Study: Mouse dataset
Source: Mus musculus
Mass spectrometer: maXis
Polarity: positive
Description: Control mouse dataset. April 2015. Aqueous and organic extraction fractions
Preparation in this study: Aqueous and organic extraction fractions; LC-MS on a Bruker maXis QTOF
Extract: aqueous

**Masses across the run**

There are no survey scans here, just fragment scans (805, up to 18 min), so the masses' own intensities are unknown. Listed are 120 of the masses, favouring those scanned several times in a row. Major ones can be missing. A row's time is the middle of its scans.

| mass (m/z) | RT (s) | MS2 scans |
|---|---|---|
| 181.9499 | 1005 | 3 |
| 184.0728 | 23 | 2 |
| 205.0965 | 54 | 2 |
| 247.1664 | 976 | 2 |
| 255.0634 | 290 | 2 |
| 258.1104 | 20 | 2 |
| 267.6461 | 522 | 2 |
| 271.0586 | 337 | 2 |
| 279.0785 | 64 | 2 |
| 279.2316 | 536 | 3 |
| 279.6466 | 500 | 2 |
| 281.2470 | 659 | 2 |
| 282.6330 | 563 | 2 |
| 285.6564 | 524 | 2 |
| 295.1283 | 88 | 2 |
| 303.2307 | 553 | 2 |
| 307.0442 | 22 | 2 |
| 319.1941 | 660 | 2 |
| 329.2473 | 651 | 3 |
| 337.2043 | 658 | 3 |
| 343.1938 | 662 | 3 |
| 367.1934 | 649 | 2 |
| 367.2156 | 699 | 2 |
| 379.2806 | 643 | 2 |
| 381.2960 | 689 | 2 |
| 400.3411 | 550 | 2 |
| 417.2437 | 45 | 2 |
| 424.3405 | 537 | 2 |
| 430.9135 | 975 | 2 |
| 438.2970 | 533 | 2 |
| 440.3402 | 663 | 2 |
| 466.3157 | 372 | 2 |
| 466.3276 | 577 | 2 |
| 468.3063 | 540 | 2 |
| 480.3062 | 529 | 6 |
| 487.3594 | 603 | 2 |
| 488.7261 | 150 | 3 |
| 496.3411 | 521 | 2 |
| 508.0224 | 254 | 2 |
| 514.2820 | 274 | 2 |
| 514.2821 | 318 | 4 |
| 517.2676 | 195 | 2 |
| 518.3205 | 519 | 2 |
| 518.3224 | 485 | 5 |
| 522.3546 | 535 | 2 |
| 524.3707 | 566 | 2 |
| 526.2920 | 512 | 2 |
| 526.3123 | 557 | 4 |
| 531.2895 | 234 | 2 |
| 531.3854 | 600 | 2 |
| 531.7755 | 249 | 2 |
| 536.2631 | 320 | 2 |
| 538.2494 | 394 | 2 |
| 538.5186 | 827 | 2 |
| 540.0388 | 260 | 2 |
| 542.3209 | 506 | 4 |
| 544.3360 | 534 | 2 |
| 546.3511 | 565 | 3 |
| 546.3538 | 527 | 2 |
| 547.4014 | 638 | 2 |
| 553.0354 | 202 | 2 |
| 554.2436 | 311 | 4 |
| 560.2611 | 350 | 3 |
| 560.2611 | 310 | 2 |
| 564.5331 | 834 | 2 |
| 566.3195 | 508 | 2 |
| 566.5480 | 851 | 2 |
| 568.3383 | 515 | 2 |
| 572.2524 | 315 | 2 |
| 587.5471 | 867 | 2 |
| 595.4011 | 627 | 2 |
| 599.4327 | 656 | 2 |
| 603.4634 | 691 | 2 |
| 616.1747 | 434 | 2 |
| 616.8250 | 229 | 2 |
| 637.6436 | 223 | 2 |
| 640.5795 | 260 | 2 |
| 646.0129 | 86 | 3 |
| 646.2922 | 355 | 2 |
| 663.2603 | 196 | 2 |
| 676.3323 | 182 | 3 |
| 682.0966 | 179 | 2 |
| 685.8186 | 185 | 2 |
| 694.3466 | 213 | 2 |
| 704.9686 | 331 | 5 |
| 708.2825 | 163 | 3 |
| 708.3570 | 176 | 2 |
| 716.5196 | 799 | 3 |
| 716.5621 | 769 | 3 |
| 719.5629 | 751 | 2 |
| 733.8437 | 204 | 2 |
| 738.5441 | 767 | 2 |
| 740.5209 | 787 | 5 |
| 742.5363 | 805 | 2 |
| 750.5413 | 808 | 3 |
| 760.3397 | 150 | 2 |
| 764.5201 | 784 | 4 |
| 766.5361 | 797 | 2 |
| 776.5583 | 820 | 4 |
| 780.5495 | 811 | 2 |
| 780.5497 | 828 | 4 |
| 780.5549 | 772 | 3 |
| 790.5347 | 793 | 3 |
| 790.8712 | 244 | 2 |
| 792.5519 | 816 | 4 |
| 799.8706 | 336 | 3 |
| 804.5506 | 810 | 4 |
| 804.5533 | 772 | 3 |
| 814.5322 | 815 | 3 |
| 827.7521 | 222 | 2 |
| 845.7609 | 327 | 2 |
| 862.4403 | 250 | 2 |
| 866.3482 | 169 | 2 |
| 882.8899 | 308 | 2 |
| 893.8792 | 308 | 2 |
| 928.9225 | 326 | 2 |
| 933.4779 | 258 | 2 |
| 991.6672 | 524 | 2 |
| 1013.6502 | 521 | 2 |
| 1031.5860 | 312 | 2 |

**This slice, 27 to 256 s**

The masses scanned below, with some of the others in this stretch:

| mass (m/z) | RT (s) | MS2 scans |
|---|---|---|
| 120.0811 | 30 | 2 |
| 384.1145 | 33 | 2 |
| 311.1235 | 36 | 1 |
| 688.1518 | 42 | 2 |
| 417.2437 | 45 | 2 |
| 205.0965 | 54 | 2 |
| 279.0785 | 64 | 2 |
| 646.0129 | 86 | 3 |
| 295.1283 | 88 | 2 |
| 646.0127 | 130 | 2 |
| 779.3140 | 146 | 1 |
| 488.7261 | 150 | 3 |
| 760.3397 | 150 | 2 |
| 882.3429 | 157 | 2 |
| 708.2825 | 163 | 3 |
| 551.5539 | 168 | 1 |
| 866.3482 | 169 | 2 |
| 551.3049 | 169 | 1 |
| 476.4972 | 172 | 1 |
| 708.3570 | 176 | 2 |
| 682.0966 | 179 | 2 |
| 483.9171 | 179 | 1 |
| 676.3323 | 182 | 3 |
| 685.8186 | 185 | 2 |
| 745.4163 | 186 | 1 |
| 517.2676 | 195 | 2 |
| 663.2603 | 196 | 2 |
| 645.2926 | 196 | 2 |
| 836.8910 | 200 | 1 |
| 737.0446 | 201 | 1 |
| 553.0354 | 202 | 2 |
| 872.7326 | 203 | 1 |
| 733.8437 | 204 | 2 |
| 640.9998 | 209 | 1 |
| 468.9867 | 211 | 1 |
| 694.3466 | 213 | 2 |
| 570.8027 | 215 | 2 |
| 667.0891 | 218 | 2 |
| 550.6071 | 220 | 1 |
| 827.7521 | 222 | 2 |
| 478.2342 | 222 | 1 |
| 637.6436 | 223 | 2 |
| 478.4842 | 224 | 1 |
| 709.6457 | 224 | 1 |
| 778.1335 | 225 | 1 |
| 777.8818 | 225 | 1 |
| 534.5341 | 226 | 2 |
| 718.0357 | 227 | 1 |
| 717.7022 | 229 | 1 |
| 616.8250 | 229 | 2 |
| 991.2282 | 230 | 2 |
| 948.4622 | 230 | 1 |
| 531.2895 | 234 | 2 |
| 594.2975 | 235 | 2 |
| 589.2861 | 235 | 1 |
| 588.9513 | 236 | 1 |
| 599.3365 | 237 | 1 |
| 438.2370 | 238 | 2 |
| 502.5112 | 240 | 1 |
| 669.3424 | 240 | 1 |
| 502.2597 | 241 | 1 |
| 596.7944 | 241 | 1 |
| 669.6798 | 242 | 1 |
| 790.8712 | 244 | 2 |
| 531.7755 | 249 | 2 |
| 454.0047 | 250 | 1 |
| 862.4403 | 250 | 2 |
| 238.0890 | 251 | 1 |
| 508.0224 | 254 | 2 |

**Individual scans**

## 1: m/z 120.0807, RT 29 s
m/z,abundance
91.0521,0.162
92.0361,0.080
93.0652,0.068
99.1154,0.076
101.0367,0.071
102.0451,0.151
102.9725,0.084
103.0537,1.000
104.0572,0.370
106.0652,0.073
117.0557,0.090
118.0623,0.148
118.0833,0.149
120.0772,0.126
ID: The ion is C8H10N+. Estimated probability 0.99.
Assigned peaks:
- 106.0652: C7H8N+
- 103.0537: C8H7+
- 102.0451: C8H6+•

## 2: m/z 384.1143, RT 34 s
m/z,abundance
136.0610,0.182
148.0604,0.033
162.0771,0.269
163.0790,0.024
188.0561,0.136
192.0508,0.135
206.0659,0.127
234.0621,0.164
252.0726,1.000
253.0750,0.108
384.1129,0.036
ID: S-N6-succinyladenosine, C14H17N5O8, [M+H]+, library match (level 2). SMILES O=C(O)CC(Nc1ncnc2c1ncn2C1OC(CO)C(O)C1O)C(=O)O. Compound class: Nucleosides, nucleotides, and analogues > Purine nucleosides.
Assigned peaks:
- 384.1129: C14H18N5O8+ (precursor)
- 192.0508: C7H6N5O2+
- 188.0561: C8H6N5O+
- 162.0771: C7H8N5+
- 136.0610: C5H6N5+ protonated adenine

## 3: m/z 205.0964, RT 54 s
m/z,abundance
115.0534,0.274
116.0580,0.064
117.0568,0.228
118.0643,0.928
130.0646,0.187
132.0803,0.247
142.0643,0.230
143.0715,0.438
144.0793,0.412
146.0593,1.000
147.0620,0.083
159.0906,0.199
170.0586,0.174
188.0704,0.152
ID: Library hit: Tryptophan; C11H12N2O2; [M+H]+; [nH]1cc(CC(N)C(=O)O)c2ccccc12. Class: Indoles and derivatives.
Assigned peaks:
- 188.0704: C11H10NO2+
- 170.0586: C11H8NO+
- 159.0906: C10H11N2+ tryptophan immonium
- 146.0593: C9H8NO+
- 144.0793: C10H10N+
- 143.0715: C10H9N+•
- 142.0643: C10H8N+
- 132.0803: C9H10N+
- 130.0646: C9H8N+ indolylmethyl (quinolinium)
- 118.0643: C8H8N+
- 117.0568: C8H7N+•
- 115.0534: C9H7+

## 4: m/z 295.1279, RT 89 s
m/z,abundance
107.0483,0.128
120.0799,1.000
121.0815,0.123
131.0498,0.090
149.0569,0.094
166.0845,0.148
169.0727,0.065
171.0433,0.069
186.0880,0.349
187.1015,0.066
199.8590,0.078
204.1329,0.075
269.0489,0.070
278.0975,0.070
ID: Likely formula C14H18N2O5 ([M+H]+, ion C14H19N2O5+). Estimated probability 0.96. Class: Carboxylic acids and derivatives.
Possible structures for C14H18N2O5 [M+H]+ (probability):
- Glutamylphenylalanine, NC(CCC(=O)NC(Cc1ccccc1)C(=O)O)C(=O)O (38%)
- Gaburedin A, O=C(O)CCCNC(=O)NC(Cc1ccccc1)C(=O)O (4%)
- CC(=O)NC(CO)C(=O)NC(Cc1ccccc1)C(=O)O (4%)
- not listed (54%)
Assigned peaks:
- 171.0433: C11H7O2+
- 166.0845: C9H12NO2+
- 120.0799: C8H10N+
- 107.0483: C7H7O+

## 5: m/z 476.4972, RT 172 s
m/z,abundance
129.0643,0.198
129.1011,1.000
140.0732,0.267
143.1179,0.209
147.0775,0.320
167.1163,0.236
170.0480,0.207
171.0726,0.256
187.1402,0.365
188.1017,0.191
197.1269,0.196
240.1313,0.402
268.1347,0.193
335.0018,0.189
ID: Small ions: 143.1179 C7H15N2O+.

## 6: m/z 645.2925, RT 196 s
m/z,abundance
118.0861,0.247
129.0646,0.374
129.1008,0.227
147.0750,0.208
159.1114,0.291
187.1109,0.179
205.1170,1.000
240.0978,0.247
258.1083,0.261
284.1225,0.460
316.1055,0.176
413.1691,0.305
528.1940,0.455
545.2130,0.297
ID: Small ions: 147.0750 C5H11N2O3+, 129.0646 C5H9N2O2+, 118.0861 C5H12NO2+.

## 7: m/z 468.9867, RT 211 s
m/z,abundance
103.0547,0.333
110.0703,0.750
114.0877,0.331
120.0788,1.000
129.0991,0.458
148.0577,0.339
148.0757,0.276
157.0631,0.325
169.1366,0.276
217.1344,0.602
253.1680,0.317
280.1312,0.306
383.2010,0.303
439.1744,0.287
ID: Ion formula probably C17H19Br2N4O2+. Some main peaks are unassigned, so the spectrum may be mixed.

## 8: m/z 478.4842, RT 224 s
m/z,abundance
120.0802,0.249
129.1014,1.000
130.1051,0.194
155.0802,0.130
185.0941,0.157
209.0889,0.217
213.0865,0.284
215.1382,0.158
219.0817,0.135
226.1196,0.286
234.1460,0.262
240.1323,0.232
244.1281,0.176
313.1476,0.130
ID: Small ions: 120.0802 C8H10N+.

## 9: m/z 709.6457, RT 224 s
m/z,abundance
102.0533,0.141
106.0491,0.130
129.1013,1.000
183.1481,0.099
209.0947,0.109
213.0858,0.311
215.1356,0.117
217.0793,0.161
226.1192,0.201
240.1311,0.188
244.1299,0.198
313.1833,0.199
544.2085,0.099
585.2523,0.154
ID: Small ions: 106.0491 C3H8NO3+, 102.0533 C4H8NO2+.

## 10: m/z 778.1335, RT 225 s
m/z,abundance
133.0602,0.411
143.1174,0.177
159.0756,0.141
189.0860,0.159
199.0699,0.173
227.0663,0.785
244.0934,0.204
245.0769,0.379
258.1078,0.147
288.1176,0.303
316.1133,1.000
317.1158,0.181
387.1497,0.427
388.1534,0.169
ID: Unknown.

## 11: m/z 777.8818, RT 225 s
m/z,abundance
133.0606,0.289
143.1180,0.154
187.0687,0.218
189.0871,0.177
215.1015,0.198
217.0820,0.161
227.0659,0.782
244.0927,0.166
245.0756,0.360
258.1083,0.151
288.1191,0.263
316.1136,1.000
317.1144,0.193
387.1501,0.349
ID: Small ions: 143.1180 C7H15N2O+.

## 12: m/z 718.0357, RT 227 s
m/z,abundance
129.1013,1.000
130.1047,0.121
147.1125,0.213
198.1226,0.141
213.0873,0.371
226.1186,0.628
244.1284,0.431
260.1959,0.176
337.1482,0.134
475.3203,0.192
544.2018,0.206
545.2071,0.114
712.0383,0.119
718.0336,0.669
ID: No confident match or formula.

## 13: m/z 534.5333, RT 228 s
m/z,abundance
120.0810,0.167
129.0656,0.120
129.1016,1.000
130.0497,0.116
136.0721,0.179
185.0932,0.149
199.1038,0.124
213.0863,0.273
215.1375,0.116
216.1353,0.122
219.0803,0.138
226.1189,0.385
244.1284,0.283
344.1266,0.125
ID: Small ions: 130.0497 C5H8NO3+, 120.0810 C8H10N+.

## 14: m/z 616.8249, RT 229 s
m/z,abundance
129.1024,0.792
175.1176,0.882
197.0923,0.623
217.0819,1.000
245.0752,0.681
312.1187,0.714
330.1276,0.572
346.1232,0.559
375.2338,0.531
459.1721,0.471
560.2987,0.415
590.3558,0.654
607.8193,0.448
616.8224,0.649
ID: Unknown.

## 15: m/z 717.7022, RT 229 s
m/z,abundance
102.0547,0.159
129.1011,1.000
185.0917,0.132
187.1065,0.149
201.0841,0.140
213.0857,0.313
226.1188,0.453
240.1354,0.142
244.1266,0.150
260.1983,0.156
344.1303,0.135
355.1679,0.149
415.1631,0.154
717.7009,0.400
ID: Small ions: 102.0547 C4H8NO2+.

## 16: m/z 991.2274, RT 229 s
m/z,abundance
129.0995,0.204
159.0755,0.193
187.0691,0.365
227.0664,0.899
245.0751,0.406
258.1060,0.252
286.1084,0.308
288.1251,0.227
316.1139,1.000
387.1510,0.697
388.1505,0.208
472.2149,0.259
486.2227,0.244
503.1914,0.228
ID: No confident match or formula.

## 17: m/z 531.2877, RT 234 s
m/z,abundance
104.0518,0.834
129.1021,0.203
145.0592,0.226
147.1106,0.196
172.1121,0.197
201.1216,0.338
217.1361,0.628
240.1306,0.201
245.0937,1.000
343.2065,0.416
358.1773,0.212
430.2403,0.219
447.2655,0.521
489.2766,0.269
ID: Mass differences fit C2H2O to 489.2766. Small ions: 172.1121 C12H14N+, 145.0592 C5H9N2O3+.

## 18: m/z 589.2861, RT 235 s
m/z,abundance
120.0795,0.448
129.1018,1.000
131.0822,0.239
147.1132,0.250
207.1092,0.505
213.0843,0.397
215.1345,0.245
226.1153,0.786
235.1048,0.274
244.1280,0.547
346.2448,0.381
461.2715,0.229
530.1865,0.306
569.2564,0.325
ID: Small ions: 120.0795 C8H10N+.

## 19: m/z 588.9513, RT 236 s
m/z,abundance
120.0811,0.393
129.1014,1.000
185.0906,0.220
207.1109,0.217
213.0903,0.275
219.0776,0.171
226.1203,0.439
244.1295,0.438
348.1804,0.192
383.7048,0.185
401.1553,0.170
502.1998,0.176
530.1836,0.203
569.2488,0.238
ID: Small ions: 120.0811 C8H10N+.

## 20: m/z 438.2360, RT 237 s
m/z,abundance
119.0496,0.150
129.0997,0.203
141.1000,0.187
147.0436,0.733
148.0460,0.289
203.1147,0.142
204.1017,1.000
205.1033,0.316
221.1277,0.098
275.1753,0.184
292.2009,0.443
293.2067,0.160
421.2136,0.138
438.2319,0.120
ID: The ion is C25H32N3O4+. Estimated probability 1.00.
Assigned peaks:
- 438.2319: C25H32N3O4+ (precursor)
- 292.2009: C16H26N3O2+
- 275.1753: C16H23N2O2+
- 221.1277: C12H17N2O2+
- 204.1017: C12H14NO2+
- 147.0436: C9H7O2+

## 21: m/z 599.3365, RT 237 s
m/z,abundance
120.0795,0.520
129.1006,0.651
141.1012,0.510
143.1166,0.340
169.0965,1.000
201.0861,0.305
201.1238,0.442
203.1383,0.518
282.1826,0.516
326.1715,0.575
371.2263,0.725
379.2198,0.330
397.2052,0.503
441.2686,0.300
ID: Likely formula C27H46N6O9 ([M+H]+, ion C27H47N6O9+). Estimated probability 0.88. Class: Polypeptides. This scan alone may not settle the call.
Assigned peaks:
- 441.2686: C21H37N4O6+
- 397.2052: C18H29N4O6+
- 379.2198: C20H31N2O5+
- 282.1826: C19H24NO+
- 203.1383: C9H19N2O3+
- 201.1238: C12H15N3+•
- 169.0965: C8H13N2O2+
- 143.1166: C7H15N2O+
- 141.1012: C7H13N2O+
- 120.0795: C8H10N+

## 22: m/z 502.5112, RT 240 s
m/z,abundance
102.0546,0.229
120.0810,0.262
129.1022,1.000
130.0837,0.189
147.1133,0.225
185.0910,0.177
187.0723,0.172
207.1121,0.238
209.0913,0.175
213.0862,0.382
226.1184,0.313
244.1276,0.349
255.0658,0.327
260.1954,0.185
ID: Small ions: 120.0810 C8H10N+, 102.0546 C4H8NO2+.

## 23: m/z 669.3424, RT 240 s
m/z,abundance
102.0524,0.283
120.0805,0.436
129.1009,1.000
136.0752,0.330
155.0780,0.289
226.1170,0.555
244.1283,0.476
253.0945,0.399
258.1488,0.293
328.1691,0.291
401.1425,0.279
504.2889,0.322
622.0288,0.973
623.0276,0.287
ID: Small ions: 120.0805 C8H10N+.

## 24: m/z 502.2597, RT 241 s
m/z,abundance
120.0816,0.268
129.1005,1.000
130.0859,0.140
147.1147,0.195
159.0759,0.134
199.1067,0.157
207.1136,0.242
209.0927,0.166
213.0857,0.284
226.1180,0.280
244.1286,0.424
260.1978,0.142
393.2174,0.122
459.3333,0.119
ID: Small ions: 130.0859 C6H12NO2+.

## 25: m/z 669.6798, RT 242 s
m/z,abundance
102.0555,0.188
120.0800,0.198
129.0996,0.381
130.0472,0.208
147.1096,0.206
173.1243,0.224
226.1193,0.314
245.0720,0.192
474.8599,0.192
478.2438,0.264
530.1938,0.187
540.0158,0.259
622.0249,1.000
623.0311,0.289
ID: Small ions: 120.0800 C8H10N+, 102.0555 C4H8NO2+.

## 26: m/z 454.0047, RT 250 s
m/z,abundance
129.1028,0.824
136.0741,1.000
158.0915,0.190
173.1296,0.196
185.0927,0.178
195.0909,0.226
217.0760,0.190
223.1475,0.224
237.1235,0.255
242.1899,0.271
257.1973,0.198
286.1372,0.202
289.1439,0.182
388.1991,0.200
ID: Unknown.

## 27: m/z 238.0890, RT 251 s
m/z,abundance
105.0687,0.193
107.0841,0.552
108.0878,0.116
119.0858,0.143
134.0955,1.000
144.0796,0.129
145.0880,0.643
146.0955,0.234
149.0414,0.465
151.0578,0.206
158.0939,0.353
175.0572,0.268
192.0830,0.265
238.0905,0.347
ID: Likely formula C12H15NO2S ([M+H]+, ion C12H16NO2S+). Estimated probability 0.97. Class: Carboxylic acids and derivatives.
Possible structures for C12H15NO2S [M+H]+ (probability):
- 2-(3,4-dimethylphenyl)-1,3-thiazolidine-4-carboxylic acid, Cc1ccc(C2NC(C(=O)O)CS2)cc1C (16%)
- 2-(3,5-dimethylphenyl)-1,3-thiazolidine-4-carboxylic acid, Cc1cc(C)cc(C2NC(C(=O)O)CS2)c1 (16%)
- not listed (68%)
Assigned peaks:
- 238.0905: C12H16NO2S+ (precursor)
- 192.0830: C11H14NS+
- 175.0572: C11H11S+
- 151.0578: C9H11S+
- 149.0414: C9H9S+
- 146.0955: C10H12N+
- 145.0880: C10H11N+•
- 144.0796: C10H10N+
- 134.0955: C9H12N+
- 119.0858: C9H11+
- 107.0841: C8H11+
- 105.0687: C8H9+

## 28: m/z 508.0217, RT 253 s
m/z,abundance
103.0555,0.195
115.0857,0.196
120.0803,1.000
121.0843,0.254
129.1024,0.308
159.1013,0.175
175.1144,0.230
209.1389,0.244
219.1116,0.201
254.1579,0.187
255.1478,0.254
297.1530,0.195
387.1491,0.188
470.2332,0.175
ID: Small ions: 159.1013 C8H15O3+, 120.0803 C8H10N+, 115.0857 C5H11N2O+.

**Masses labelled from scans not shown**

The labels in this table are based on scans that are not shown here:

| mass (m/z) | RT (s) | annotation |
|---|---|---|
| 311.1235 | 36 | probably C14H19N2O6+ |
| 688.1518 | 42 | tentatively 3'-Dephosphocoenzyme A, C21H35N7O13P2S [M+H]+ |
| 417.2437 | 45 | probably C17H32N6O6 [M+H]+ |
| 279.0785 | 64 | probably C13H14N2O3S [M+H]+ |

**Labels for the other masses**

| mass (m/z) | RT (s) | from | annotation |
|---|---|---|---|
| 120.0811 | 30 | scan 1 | C8H10N+ |
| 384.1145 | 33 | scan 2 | putatively S-N6-succinyladenosine, C14H17N5O8 [M+H]+ |
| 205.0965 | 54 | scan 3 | putatively Tryptophan, C11H12N2O2 [M+H]+ |
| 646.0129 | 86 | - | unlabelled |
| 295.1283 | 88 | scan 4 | probably C14H18N2O5 [M+H]+ |
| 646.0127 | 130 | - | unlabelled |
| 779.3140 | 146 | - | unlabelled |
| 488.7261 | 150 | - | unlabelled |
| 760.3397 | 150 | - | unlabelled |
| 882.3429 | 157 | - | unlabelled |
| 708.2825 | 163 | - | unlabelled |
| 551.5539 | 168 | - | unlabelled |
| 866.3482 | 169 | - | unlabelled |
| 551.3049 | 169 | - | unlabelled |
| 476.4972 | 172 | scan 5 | unlabelled |
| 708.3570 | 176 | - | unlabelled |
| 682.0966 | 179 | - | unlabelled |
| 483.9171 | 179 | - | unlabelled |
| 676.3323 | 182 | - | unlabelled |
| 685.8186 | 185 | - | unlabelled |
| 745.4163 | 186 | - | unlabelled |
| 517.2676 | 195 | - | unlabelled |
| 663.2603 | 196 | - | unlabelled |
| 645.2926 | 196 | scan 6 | unlabelled |
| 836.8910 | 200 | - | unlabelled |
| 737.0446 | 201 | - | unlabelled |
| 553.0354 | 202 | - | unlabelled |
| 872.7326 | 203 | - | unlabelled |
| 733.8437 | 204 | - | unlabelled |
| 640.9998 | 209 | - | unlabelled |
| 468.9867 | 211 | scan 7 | tentatively C17H19Br2N4O2+ (the spectrum may be mixed) |
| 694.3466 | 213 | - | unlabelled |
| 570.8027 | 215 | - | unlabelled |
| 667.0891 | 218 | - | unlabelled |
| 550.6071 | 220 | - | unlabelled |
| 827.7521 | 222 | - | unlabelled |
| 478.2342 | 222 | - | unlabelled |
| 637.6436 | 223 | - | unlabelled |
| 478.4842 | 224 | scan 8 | unlabelled |
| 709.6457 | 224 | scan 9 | unlabelled |
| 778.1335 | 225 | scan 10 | unlabelled |
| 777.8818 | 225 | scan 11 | unlabelled |
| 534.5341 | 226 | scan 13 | unlabelled |
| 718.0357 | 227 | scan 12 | unlabelled |
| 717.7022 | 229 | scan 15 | unlabelled |
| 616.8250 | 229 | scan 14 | unlabelled |
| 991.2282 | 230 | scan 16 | unlabelled |
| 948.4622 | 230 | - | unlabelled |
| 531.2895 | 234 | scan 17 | unlabelled |
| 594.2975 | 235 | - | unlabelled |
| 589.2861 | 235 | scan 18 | unlabelled |
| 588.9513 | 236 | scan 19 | unlabelled |
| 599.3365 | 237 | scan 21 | probably C27H46N6O9 [M+H]+ |
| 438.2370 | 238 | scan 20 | C25H32N3O4+ |
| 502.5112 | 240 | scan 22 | unlabelled |
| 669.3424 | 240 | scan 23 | unlabelled |
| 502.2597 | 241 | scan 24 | unlabelled |
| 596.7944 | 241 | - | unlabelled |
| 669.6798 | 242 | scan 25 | unlabelled |
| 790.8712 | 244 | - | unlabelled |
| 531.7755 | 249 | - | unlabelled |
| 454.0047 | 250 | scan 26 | unlabelled |
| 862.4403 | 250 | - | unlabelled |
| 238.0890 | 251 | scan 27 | probably C12H15NO2S [M+H]+ |
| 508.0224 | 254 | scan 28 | unlabelled |